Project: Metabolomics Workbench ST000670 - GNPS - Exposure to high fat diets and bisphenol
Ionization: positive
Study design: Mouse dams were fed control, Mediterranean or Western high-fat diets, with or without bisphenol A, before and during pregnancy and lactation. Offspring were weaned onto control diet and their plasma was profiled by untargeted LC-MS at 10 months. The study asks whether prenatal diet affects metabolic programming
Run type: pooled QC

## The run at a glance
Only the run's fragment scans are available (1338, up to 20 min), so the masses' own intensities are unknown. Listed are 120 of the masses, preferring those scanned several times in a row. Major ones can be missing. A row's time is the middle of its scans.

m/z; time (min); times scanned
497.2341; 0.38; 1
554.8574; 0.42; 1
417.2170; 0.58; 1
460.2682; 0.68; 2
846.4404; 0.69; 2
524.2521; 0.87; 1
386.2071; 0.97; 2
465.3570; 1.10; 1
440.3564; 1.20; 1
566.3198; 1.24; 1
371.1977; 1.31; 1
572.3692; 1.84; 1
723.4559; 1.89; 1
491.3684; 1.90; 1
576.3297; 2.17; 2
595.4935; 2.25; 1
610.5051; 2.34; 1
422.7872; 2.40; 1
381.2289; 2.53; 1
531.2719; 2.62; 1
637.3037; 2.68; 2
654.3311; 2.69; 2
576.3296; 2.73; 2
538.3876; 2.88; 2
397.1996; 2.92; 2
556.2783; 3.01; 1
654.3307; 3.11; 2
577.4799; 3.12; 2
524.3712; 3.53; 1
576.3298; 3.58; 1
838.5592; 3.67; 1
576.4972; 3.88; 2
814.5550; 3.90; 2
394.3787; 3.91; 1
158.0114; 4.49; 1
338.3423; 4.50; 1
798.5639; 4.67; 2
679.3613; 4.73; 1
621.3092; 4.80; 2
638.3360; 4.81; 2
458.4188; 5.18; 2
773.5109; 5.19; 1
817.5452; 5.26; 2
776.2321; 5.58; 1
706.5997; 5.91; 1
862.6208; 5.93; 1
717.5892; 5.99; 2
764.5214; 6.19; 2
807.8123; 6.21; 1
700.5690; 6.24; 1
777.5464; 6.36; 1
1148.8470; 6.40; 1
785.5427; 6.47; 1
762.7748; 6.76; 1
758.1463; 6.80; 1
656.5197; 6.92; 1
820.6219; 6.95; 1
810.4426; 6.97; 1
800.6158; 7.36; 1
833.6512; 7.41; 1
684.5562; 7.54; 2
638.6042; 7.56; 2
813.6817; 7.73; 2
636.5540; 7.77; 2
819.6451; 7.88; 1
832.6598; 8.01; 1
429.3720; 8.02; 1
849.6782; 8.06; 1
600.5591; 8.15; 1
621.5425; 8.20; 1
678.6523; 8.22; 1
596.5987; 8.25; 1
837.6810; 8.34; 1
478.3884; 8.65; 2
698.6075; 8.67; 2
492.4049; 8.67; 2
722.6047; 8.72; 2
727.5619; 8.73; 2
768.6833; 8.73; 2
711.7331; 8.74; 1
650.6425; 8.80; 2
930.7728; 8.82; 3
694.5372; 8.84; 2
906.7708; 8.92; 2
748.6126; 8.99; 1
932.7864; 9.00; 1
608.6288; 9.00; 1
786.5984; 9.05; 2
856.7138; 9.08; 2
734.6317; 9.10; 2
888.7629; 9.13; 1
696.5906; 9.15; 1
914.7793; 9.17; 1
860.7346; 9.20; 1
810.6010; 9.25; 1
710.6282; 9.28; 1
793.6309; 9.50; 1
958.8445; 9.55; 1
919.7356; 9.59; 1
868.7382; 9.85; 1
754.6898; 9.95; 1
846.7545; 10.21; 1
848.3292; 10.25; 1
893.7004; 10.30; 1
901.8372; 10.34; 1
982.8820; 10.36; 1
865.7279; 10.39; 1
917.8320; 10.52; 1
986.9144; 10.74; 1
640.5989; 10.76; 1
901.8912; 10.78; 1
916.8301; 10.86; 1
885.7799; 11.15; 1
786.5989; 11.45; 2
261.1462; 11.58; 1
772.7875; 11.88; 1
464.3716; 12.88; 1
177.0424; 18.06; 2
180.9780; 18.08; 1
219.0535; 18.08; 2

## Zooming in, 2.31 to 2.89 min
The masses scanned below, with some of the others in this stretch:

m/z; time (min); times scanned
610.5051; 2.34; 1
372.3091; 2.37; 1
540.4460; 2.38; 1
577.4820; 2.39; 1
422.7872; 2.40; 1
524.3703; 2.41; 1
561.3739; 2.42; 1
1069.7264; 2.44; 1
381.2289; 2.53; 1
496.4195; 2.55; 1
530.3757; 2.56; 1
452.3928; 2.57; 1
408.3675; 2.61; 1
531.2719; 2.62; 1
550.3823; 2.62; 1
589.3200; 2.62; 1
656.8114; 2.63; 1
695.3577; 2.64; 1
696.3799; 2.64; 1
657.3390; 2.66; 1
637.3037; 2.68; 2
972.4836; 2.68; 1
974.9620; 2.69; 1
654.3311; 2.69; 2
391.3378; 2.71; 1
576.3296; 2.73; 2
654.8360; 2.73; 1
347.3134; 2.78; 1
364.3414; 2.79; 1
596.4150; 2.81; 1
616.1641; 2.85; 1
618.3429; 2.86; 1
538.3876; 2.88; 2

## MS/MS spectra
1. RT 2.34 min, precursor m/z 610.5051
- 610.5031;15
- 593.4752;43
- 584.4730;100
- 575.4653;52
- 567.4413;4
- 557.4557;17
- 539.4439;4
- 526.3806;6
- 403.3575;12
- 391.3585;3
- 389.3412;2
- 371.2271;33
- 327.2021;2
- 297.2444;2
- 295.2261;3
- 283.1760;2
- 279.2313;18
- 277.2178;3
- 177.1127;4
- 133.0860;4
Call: Likely formula C36H64O6 ([M+NH4]+, ion C36H68NO6+). Estimated probability 0.77.
Peaks: 610.5031 C36H68NO6+ precursor; 593.4752 C36H65O6+ loss of NH3; 575.4653 C36H63O5+ loss of H2O + NH3; 557.4557 C36H61O4+ loss of 2 H2O + NH3; 403.3575 C27H47O2+; 279.2313 C18H31O2+

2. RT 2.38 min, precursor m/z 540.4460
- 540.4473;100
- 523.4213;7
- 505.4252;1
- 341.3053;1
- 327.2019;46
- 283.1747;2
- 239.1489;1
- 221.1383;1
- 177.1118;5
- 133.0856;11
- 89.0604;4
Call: Likely formula C28H58O8 ([M+NH4]+, ion C28H62NO8+). Estimated probability 0.87.
Peaks: 540.4473 C28H62NO8+ precursor; 523.4213 C28H59O8+ loss of NH3; 327.2019 C14H31O8+
Candidates for C28H58O8 [M+NH4]+, with the chance of each: CCCCCCCCCCCCCCOCCOCCOCCOCCOCCOCCOCCO 0.26; CCCCCCCCCCCCC(C)OCCOCCOCCOCCOCCOCCOCCO (in silico) 0.06; none of these 0.68

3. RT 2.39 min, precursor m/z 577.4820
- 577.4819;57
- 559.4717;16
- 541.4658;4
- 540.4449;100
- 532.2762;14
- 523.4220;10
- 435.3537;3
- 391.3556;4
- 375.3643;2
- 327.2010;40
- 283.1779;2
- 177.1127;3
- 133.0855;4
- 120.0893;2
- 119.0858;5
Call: Tentative composition C36H65O5+. The call may need more than this one scan. Much of the strong signal is not assigned to this ion.

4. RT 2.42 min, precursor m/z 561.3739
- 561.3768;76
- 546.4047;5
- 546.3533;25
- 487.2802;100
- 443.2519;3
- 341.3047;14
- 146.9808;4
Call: Comes out with scan 2, and the two masses fit one molecule, C28H58O8, as [M+NH4]+ there and [M+K]+ here. The ion is then C28H58KO8+.

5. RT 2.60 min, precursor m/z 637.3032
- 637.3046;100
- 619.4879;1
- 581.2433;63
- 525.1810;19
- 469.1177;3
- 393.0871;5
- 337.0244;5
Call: Tentative composition C33H51O8P2+. Another ion of the same compound would help confirm this. Estimated probability 0.70.
Peaks: 637.3046 C33H51O8P2+ precursor; 581.2433 C29H43O8P2+ loss of C4H8; 525.1810 C25H35O8P2+; 469.1177 C21H27O8P2+; 393.0871 C15H23O8P2+

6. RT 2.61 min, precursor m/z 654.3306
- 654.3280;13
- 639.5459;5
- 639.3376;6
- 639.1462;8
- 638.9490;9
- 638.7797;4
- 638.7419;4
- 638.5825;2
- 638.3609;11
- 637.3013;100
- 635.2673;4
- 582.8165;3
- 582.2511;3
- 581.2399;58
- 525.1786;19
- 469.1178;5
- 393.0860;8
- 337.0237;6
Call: Tentative composition C33H54NO8P2+. The call may need more than this one scan.

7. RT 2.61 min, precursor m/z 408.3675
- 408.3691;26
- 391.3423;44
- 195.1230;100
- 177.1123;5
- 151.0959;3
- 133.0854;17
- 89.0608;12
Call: Tentatively 2-[2-[2-(2-tetradecoxyethoxy)ethoxy]ethoxy]ethanol, CCCCCCCCCCCCCCOCCOCCOCCOCCO or a related isomer (C22H46O5, [M+NH4]+). Estimated probability 0.51.
Peaks: 408.3691 C22H50NO5+ precursor; 391.3423 C22H47O5+ loss of NH3; 195.1230 C8H19O5+

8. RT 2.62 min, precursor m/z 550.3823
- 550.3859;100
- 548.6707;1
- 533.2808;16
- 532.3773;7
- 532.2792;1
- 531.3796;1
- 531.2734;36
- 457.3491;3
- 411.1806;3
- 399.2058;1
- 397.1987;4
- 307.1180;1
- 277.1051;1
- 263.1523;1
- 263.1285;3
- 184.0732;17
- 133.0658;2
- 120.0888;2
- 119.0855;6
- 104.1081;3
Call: Tentative composition C28H57NO7P+.

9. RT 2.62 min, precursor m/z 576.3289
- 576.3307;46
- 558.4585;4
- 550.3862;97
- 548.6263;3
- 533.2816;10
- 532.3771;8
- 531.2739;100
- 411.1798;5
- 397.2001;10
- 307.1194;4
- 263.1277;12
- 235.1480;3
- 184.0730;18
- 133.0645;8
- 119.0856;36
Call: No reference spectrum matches. Formula: undetermined. Precursor loses C2H7N to 531.2739. By mass alone: 119.0856 C9H11+.

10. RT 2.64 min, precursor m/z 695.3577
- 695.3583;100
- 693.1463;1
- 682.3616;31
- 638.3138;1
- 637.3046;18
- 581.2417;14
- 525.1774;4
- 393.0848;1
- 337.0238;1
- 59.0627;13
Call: Tentative composition C35H57N2O8P2+. Another ion of the same compound would help confirm this.

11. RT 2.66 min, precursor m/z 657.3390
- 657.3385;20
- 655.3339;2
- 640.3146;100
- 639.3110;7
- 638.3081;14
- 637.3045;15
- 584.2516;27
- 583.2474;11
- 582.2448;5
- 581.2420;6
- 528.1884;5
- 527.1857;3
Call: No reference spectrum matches. Tentative formulas, best first: C39H44F3N4O2+, score 0.11; C41H45N4O4+, score 0.10. Precursor loses NH3 to 640.3146.

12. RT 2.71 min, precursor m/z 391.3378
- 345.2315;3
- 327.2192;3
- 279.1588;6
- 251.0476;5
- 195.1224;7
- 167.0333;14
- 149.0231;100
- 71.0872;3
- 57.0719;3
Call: Tentative composition C29H43+. The call may need more than this one scan. Much of the strong signal is not assigned to this ion.

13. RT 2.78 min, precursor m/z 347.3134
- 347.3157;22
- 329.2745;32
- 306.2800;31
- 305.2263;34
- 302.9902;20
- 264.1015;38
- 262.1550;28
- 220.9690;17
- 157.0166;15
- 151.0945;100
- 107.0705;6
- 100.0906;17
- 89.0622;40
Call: Tentative composition C20H43O4+. This scan alone may not settle the call.

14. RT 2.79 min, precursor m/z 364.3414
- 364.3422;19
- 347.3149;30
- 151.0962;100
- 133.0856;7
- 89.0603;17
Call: Likely 2-[2-(2-tetradecoxyethoxy)ethoxy]ethanol, CCCCCCCCCCCCCCOCCOCCOCCO or a close isomer (C20H42O4, [M+NH4]+). Estimated probability 0.72. Likely class: Organooxygen compounds.
Peaks: 364.3422 C20H46NO4+ precursor; 347.3149 C20H43O4+ loss of NH3; 151.0962 C6H15O4+

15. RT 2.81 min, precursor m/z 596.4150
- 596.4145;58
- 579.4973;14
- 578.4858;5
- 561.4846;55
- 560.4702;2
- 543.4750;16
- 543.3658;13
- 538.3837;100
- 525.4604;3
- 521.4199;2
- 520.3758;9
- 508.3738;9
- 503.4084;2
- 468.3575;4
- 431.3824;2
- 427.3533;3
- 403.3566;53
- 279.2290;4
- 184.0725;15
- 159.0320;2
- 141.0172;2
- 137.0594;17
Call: Likely formula C33H54O8 ([M+NH4]+, ion C33H58NO8+). This scan alone may not settle the call. Estimated probability 0.91.
Peaks: 596.4145 C33H58NO8+ precursor; 543.3658 C33H51O6+ loss of 2 H2O + NH3; 538.3837 C31H54O7+•; 403.3566 C27H47O2+; 137.0594 C8H9O2+

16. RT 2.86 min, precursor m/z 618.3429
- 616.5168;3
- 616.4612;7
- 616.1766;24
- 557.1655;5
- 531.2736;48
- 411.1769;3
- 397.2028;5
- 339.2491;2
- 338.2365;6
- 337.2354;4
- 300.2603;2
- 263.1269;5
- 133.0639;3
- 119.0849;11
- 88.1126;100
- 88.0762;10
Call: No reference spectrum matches. Formula: undetermined. By mass alone: 119.0849 C9H11+, 88.1126 C5H14N+, 88.0762 C4H10NO+.

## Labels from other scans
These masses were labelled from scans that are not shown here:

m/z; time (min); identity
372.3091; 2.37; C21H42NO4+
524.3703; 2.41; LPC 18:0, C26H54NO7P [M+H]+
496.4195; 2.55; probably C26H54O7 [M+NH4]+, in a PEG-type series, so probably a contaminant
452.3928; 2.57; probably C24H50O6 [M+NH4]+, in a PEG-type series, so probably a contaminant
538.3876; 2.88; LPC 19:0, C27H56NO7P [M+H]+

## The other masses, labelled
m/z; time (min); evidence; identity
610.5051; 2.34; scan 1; probably C36H64O6 [M+NH4]+
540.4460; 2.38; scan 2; probably C28H58O8 [M+NH4]+, in a PEG-type series, so probably a contaminant
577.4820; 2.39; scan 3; tentatively C36H65O5+ (the spectrum may be mixed)
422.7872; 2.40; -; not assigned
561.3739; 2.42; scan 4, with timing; probably [M+K]+ of the molecule that gives 540.4460 (C28H58O8), in a PEG-type series, so probably a contaminant
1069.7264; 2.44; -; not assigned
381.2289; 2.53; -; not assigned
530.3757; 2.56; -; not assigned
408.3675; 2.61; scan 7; tentatively 2-[2-[2-(2-tetradecoxyethoxy)ethoxy]ethoxy]ethanol or an isomer, C22H46O5 [M+NH4]+, usually a lab contaminant
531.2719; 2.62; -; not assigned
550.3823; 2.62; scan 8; tentatively C28H57NO7P+
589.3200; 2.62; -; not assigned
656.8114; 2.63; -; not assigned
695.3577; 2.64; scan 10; tentatively C35H57N2O8P2+
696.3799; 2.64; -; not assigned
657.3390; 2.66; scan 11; not assigned
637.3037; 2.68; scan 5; tentatively C33H51O8P2+
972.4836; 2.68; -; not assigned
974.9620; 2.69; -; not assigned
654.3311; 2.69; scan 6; tentatively C33H54NO8P2+
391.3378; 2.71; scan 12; tentatively C29H43+ (the spectrum may be mixed)
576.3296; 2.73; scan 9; not assigned
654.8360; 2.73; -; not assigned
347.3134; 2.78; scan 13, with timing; probably [M+H]+ of the molecule that gives 364.3414 (likely 2-[2-(2-tetradecoxyethoxy)ethoxy]ethanol or an isomer), usually a lab contaminant
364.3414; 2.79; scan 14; likely 2-[2-(2-tetradecoxyethoxy)ethoxy]ethanol or an isomer, C20H42O4 [M+NH4]+, usually a lab contaminant
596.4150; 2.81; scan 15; probably C33H54O8 [M+NH4]+
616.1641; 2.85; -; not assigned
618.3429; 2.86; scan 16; not assigned

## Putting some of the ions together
- At 2.38 min, 2 masses probably come from one molecule, C28H58O8, in a PEG-type series, so probably a contaminant: 540.4460 [M+NH4]+ and 561.3739 [M+K]+.
- At 2.79 min, 2 masses probably come from one molecule, likely 2-[2-(2-tetradecoxyethoxy)ethoxy]ethanol or an isomer (C20H42O4), usually a lab contaminant: 364.3414 [M+NH4]+ and 347.3134 [M+H]+.